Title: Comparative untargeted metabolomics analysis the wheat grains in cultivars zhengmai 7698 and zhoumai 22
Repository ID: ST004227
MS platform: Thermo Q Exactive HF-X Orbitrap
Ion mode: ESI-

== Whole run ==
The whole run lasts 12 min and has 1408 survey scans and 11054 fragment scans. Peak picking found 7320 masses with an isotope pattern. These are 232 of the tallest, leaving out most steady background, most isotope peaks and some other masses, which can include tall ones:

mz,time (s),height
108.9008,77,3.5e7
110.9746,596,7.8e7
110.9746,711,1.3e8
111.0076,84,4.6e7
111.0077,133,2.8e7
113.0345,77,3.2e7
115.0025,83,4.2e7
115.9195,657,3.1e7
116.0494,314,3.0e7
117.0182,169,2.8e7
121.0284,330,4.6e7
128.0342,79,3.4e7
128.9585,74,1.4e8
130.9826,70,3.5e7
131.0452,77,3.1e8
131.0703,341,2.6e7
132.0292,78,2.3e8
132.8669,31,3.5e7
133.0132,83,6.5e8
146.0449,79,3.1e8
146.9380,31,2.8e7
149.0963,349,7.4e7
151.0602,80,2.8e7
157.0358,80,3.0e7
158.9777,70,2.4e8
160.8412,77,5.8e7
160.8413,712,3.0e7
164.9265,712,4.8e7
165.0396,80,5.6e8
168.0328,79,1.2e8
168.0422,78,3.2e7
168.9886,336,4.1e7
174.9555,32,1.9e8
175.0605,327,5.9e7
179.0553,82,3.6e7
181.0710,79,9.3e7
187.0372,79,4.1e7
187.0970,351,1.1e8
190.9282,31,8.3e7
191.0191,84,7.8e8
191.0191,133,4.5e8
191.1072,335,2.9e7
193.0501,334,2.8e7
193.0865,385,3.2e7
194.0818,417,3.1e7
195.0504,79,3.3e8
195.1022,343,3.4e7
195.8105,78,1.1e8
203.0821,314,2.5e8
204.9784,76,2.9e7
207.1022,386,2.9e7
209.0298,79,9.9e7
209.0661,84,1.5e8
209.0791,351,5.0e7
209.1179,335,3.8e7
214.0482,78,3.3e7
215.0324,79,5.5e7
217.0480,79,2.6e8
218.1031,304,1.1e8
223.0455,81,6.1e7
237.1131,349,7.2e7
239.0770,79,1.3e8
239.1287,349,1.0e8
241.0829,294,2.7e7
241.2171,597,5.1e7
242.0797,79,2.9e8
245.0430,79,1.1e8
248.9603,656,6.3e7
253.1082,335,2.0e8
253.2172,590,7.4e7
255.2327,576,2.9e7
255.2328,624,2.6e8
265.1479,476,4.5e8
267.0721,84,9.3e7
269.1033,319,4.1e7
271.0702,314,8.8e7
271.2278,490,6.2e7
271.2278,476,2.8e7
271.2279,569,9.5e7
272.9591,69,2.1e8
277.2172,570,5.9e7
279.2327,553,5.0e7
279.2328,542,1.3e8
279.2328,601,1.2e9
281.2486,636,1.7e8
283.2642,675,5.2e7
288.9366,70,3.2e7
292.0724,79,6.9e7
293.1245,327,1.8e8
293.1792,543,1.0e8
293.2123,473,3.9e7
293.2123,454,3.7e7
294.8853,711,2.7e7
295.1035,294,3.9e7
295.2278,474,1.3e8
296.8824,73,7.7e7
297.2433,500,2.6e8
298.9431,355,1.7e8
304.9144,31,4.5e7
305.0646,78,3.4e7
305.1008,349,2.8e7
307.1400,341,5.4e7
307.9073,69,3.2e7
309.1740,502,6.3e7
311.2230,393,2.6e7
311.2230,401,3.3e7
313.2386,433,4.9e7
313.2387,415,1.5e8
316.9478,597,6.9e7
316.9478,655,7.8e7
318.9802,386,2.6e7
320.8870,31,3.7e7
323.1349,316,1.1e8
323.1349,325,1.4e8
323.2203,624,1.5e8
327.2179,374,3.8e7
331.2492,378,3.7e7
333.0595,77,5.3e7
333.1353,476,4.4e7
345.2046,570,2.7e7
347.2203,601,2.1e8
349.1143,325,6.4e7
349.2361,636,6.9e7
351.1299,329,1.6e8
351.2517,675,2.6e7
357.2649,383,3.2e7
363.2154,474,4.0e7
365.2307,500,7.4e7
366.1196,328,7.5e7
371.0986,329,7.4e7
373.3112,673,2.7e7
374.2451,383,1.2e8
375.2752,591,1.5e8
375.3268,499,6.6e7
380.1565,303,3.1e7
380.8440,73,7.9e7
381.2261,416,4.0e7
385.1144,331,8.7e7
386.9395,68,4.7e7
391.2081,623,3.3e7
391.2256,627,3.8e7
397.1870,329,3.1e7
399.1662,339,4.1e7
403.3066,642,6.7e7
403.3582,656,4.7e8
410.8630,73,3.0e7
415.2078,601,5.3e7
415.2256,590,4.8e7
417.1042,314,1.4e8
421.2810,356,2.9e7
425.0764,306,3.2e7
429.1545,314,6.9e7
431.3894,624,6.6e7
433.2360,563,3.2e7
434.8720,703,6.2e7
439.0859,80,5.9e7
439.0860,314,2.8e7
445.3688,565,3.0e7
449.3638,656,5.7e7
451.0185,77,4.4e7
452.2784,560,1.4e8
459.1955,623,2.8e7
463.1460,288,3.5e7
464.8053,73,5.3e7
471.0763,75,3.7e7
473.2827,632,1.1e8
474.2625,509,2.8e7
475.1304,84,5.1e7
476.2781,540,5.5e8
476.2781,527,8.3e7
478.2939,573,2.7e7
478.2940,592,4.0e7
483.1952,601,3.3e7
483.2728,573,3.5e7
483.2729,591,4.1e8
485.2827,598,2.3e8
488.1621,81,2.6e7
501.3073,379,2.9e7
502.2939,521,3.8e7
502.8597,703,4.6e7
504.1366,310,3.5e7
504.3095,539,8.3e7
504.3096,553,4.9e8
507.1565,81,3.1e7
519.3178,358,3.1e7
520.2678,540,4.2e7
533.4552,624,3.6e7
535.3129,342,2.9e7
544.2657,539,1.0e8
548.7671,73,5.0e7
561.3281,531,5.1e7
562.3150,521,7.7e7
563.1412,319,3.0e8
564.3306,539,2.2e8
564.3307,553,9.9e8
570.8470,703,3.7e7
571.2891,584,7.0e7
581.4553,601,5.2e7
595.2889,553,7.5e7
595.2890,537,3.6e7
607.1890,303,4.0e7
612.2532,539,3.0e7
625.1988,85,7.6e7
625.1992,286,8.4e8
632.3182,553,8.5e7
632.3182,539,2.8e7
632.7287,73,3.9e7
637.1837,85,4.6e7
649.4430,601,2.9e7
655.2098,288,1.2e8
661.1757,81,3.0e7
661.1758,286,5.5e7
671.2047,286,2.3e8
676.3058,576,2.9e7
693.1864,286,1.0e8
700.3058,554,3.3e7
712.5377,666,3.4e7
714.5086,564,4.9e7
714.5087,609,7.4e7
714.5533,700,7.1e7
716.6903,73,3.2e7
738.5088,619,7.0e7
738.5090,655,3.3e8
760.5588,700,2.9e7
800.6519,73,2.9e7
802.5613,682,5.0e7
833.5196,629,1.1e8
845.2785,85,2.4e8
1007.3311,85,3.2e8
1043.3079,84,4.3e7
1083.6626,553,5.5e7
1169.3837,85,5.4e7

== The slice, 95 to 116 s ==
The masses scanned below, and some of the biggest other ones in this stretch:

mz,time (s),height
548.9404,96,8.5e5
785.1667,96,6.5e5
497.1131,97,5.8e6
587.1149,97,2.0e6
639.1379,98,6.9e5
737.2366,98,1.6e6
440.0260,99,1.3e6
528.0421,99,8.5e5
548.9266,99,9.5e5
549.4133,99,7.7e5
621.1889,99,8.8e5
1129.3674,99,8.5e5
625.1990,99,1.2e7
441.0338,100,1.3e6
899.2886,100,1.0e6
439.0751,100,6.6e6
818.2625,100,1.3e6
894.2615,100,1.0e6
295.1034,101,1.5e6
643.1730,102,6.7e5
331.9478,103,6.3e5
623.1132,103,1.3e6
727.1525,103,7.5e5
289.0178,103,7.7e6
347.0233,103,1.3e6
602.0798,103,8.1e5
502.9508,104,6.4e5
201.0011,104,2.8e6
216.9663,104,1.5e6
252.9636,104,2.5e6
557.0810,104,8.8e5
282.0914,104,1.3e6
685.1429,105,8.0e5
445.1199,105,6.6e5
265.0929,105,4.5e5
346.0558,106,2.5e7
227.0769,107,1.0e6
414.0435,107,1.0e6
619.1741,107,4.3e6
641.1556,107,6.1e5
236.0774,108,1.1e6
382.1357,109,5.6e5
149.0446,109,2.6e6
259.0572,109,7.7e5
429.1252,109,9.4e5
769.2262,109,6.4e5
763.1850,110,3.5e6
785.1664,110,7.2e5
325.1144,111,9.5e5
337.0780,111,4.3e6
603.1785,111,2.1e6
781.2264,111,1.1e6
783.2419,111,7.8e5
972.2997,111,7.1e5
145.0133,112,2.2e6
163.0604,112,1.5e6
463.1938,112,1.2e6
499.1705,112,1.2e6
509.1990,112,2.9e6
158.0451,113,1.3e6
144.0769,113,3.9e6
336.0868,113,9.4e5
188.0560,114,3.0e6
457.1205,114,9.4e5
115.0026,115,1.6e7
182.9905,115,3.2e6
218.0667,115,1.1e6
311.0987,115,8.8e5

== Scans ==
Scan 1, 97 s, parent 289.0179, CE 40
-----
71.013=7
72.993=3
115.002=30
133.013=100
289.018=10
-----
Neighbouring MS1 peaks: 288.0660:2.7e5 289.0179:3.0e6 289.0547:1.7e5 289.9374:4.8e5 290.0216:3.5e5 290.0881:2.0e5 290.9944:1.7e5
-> Best ion formula, uncertain: C10H9O10-.
Candidates for C10H10O10 [M-H]-, with the chance of each: 0.10 O=CCC1(O)CC(=O)OC(C(=O)O)CC(=O)OOC1=O; 0.04 1,4,7,10,13-pentaoxacyclopentadecane-2,5,8,11,14-pentone, O=C1COC(=O)COC(=O)COC(=O)COC(=O)CO1; 0.86 none of these
Fragment ions: 71.013 C3H3O2-; 115.002 C4H3O4- (loss of C6H6O6); 133.013 C4H5O5- (loss of C6H4O5); 289.018 precursor

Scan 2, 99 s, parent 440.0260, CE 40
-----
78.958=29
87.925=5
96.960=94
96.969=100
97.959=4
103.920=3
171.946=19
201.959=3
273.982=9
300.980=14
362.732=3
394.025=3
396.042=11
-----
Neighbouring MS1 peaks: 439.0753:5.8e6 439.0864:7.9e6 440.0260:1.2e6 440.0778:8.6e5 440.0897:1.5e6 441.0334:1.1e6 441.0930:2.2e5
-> Reads as inorganic or metal-containing ion. The spectrum may be mixed.

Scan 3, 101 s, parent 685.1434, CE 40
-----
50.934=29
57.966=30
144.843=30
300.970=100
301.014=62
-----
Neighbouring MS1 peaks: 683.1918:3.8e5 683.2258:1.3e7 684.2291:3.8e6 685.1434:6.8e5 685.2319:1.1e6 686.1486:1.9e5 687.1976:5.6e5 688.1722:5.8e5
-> Reads as inorganic or metal-containing ion. The spectrum may be mixed.

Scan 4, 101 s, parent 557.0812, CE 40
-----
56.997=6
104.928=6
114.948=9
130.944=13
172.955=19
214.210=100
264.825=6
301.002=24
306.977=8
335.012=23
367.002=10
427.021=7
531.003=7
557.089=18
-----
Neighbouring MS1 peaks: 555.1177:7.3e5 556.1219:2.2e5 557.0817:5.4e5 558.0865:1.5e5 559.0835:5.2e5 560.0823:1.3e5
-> Reads as inorganic or metal-containing ion. A better scan would help confirm this.

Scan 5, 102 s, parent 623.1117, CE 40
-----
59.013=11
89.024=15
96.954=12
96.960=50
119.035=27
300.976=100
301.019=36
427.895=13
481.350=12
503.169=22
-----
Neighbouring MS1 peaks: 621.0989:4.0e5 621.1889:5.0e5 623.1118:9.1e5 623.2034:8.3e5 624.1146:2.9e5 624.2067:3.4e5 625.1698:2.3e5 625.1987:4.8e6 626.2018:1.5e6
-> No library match. No formula scored well.

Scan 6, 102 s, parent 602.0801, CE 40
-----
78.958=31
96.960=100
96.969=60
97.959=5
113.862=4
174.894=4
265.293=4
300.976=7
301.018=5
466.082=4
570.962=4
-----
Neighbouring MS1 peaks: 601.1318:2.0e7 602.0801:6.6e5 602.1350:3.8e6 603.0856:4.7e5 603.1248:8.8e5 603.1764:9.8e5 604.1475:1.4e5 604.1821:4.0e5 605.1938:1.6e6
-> Reads as inorganic or metal-containing ion. The spectrum may be mixed.

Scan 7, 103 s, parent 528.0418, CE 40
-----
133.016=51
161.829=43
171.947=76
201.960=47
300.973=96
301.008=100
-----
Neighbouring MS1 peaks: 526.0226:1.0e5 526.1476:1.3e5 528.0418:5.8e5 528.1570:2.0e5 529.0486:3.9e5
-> Reads as inorganic or metal-containing ion.

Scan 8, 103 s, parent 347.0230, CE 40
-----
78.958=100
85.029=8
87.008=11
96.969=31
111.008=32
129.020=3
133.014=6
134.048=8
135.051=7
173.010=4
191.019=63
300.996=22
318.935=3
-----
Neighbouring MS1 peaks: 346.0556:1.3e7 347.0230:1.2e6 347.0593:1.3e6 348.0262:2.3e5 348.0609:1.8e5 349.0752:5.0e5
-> Probably not a sample metabolite as such: magnesium adduct ion, MgC8H16O11Cl-. The spectrum may be mixed.

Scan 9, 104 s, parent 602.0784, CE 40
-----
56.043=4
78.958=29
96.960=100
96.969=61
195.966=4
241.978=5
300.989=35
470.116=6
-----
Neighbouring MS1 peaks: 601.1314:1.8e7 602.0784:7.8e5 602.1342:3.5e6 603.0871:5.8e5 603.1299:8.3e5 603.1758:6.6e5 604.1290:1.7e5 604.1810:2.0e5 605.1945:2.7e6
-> Reads as inorganic or metal-containing ion. The spectrum may be mixed.

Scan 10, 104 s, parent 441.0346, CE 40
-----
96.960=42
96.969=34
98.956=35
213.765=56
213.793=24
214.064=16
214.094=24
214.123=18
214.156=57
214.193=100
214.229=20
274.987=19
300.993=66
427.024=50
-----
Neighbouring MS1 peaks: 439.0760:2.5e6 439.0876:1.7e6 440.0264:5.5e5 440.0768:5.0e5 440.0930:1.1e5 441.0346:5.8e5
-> Reads as inorganic or metal-containing ion. A better scan would help confirm this.

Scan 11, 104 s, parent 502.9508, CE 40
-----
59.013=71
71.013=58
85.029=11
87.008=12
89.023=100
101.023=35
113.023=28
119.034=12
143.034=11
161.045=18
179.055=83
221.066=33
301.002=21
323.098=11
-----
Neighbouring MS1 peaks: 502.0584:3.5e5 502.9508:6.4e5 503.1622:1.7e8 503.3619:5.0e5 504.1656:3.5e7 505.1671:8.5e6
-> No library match. Ranked ion formulas (unconfirmed): C10H9N4O16P2- 0.09. The spectrum may be mixed.

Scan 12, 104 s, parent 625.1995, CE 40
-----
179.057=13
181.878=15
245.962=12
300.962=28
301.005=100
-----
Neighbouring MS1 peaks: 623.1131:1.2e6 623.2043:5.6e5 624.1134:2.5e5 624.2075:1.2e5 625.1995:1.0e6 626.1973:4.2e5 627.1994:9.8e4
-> Best ion formula, uncertain: C25H37O18-. A better scan would help confirm this.

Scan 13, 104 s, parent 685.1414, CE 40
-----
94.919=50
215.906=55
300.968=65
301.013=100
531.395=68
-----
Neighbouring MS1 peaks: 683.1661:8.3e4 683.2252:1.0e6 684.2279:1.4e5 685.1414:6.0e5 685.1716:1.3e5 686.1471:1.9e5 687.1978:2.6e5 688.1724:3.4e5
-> Best ion formula, uncertain: C32H29O17-. Much of the strong signal is not assigned to this ion.

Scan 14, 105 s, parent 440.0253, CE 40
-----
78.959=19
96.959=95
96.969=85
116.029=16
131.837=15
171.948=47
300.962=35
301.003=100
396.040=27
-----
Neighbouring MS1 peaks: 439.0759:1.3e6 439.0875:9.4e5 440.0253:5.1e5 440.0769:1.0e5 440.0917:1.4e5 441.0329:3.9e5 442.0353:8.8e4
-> Reads as inorganic or metal-containing ion.

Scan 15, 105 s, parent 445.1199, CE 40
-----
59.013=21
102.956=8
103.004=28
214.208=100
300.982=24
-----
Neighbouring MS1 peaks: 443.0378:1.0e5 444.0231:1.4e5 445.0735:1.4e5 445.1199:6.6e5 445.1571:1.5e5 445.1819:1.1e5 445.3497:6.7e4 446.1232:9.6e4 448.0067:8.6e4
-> Best ion formula, uncertain: C15H25O15-. Much of the strong signal is not assigned to this ion.

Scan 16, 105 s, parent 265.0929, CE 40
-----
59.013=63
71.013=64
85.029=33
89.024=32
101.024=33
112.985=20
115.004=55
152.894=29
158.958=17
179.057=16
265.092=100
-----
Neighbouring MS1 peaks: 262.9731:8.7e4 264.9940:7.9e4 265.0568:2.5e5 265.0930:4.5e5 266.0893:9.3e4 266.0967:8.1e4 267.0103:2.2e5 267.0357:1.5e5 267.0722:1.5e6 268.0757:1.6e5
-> Best ion formula, uncertain: C10H17O8-.
Fragment ions: 59.013 C2H3O2-; 71.013 C3H3O2- (loss of C7H14O6); 85.029 C4H5O2- (loss of C6H12O6); 89.024 C3H5O3- (loss of C7H12O5); 101.024 C4H5O3- (loss of C6H12O5); 115.004 C4H3O4- (loss of C6H14O4); 265.092 precursor

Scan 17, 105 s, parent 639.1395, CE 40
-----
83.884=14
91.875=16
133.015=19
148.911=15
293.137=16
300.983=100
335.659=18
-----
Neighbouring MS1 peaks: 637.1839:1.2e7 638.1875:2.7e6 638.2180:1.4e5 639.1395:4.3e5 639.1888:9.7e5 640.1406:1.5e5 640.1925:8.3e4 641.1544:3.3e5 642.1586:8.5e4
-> Reads as inorganic or metal-containing ion. The spectrum may be mixed.

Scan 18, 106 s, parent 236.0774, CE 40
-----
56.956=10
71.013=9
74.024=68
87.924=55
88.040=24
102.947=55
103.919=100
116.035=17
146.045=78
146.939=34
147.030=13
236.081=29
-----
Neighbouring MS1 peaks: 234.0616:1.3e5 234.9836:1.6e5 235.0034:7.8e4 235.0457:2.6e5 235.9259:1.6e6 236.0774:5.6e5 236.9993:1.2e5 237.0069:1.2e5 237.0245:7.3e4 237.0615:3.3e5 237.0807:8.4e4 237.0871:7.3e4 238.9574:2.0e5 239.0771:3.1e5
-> Composition C8H14NO7-; not identified further. A better scan would help confirm this. Much of the strong signal is not assigned to this ion. The spectrum may be mixed.

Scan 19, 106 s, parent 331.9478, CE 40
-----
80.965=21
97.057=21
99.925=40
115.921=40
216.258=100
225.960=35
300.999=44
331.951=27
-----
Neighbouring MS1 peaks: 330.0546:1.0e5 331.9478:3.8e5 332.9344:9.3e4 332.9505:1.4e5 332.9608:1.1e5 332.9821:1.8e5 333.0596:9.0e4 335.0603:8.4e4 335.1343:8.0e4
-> Reads as inorganic or metal-containing ion. A better scan would help confirm this.

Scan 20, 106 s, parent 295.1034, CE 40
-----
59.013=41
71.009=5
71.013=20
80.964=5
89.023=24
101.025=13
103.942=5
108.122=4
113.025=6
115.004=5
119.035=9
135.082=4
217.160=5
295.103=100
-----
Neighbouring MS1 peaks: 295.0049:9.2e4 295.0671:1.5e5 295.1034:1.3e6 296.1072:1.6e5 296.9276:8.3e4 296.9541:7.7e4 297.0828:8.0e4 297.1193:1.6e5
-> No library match. No formula scored well.

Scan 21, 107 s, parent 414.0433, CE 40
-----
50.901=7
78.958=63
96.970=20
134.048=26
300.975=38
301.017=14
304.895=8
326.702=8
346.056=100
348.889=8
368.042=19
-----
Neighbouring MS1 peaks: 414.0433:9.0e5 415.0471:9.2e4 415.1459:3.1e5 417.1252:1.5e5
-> Composition C11H14N5NaO9P-; not identified further. Another ion of the same compound would help confirm this.

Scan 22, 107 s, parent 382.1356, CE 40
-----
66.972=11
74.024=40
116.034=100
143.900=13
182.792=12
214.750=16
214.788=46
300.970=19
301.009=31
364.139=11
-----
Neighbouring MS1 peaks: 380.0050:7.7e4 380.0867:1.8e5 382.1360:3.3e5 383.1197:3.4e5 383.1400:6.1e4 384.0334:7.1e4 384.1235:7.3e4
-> Composition C14H24NO11-; not identified further. A better scan would help confirm this.

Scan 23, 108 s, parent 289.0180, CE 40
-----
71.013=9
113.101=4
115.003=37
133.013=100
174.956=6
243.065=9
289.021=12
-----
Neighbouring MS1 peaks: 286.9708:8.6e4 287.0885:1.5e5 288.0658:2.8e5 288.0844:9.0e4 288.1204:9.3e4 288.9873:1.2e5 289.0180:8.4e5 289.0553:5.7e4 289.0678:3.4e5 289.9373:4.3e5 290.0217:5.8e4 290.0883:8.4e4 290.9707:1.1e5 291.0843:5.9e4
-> Best ion formula, uncertain: C10H9O10-.
Candidates for C10H10O10 [M-H]-, with the chance of each: 0.10 O=CCC1(O)CC(=O)OC(C(=O)O)CC(=O)OOC1=O; 0.04 1,4,7,10,13-pentaoxacyclopentadecane-2,5,8,11,14-pentone, O=C1COC(=O)COC(=O)COC(=O)COC(=O)CO1; 0.86 none of these
Fragment ions: 71.013 C3H3O2-; 115.003 C4H3O4- (loss of C6H6O6); 133.013 C4H5O5- (loss of C6H4O5); 289.021 precursor

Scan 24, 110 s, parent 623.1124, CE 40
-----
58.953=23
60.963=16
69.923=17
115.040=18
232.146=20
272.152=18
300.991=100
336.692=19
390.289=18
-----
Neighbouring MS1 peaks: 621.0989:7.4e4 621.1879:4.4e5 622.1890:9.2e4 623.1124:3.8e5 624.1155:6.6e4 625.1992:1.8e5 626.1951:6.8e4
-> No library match. No formula scored well.

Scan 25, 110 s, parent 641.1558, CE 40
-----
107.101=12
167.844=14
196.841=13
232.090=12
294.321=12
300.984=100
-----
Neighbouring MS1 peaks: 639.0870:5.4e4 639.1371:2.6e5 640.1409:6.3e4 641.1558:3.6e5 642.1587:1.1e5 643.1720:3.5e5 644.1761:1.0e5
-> Best ion formula, uncertain: C22H34NaO20-. Another ion of the same compound would help confirm this.

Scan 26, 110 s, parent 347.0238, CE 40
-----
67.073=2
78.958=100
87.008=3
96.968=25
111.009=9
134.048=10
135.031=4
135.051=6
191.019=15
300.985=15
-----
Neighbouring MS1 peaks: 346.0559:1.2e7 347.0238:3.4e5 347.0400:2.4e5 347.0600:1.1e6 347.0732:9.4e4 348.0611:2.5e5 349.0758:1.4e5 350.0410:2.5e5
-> Probably not a sample metabolite as such: magnesium adduct ion, MgC8H16O11Cl-. The spectrum may be mixed.

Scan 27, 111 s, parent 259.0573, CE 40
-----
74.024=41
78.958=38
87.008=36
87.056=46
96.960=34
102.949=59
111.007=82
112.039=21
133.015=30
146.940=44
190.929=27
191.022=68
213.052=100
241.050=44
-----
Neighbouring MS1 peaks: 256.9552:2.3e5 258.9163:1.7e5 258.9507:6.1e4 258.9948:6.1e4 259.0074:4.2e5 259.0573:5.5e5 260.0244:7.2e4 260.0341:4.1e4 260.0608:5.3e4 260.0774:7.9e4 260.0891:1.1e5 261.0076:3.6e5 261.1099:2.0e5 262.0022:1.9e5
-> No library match. No formula scored well. The spectrum may be mixed.

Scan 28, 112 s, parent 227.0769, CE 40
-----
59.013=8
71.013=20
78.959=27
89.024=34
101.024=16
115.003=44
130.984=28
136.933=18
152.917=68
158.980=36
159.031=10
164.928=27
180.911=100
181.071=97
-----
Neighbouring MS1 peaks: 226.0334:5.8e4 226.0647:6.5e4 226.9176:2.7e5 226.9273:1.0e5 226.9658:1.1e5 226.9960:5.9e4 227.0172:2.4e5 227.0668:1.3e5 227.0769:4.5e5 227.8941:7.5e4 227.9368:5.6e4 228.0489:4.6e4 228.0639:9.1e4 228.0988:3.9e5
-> Composition C7H15O8-; not identified further. Much of the strong signal is not assigned to this ion. The spectrum may be mixed.

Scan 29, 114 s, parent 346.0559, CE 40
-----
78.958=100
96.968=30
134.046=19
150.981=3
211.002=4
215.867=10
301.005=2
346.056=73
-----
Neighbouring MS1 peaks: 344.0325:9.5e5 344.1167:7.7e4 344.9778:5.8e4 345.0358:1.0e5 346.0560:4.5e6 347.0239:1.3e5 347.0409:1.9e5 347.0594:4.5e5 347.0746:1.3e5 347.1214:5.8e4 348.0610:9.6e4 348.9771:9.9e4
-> [M-H]- of adenosine 5'-monophosphate (C10H14N5O7P); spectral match. Nc1ncnc2c1ncn2C1OC(COP(=O)(O)O)C(O)C1O Ambiguous: 3'-AMP (Nc1ncnc2c1ncn2C1OC(CO)C(OP(=O)(O)O)C1O) fits too. Belongs to Nucleosides, nucleotides, and analogues > Purine nucleotides.
Fragment ions: 78.958 O3P-; 96.968 H2O4P-; 134.046 C5H4N5-; 211.002 C6H4N4O3P- (loss of C4H9NO4); 346.056 precursor

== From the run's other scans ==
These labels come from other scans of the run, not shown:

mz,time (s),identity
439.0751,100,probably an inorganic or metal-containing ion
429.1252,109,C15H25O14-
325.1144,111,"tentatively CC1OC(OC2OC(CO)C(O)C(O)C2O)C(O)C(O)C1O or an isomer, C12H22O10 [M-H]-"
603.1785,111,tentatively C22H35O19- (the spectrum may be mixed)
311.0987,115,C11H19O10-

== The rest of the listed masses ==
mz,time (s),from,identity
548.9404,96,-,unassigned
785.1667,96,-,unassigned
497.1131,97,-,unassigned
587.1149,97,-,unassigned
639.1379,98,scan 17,probably an inorganic or metal-containing ion
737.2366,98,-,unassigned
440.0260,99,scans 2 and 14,probably an inorganic or metal-containing ion
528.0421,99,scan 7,probably an inorganic or metal-containing ion
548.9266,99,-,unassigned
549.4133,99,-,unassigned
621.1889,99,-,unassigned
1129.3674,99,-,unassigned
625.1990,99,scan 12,tentatively C25H37O18-
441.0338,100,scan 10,probably an inorganic or metal-containing ion
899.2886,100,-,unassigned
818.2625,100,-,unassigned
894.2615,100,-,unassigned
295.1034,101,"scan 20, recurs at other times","unassigned (perhaps background, or a peak's tail)"
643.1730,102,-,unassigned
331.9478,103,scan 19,probably an inorganic or metal-containing ion
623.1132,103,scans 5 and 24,unassigned
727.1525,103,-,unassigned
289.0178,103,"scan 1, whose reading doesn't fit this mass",unassigned
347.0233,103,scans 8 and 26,probably a magnesium adduct ion
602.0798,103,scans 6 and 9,probably an inorganic or metal-containing ion
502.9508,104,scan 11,unassigned
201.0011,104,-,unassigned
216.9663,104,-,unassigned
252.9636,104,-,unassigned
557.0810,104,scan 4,probably an inorganic or metal-containing ion
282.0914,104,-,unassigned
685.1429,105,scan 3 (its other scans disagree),probably an inorganic or metal-containing ion
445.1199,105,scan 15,tentatively C15H25O15- (the spectrum may be mixed)
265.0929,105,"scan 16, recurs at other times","tentatively C10H17O8- (perhaps background, or a peak's tail)"
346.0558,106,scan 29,"putatively adenosine 5'-monophosphate or an isomer, C10H14N5O7P [M-H]-"
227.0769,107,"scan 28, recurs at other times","probably C7H15O8- (the spectrum may be mixed) (perhaps background, or a peak's tail)"
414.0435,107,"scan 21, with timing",probably [M-H+HCOONa]- of the molecule that gives 346.0558 (putatively adenosine 5'-monophosphate or an isomer)
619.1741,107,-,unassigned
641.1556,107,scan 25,tentatively C22H34NaO20-
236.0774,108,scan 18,probably C8H14NO7- (the spectrum may be mixed)
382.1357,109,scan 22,probably C14H24NO11-
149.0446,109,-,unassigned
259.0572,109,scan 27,unassigned
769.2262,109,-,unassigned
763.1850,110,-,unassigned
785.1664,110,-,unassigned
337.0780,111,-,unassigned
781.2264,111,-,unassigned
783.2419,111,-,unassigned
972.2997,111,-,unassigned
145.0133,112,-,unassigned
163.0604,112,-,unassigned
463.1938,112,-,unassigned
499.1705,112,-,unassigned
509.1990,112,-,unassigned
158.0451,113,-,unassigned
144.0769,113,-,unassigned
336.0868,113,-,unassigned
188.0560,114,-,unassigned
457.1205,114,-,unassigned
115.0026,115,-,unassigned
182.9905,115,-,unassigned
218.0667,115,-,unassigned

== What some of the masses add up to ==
- At 106 s, 2 masses probably come from one molecule, putatively adenosine 5'-monophosphate or an isomer (C10H14N5O7P): 346.0558 [M-H]- and 414.0435 [M-H+HCOONa]-.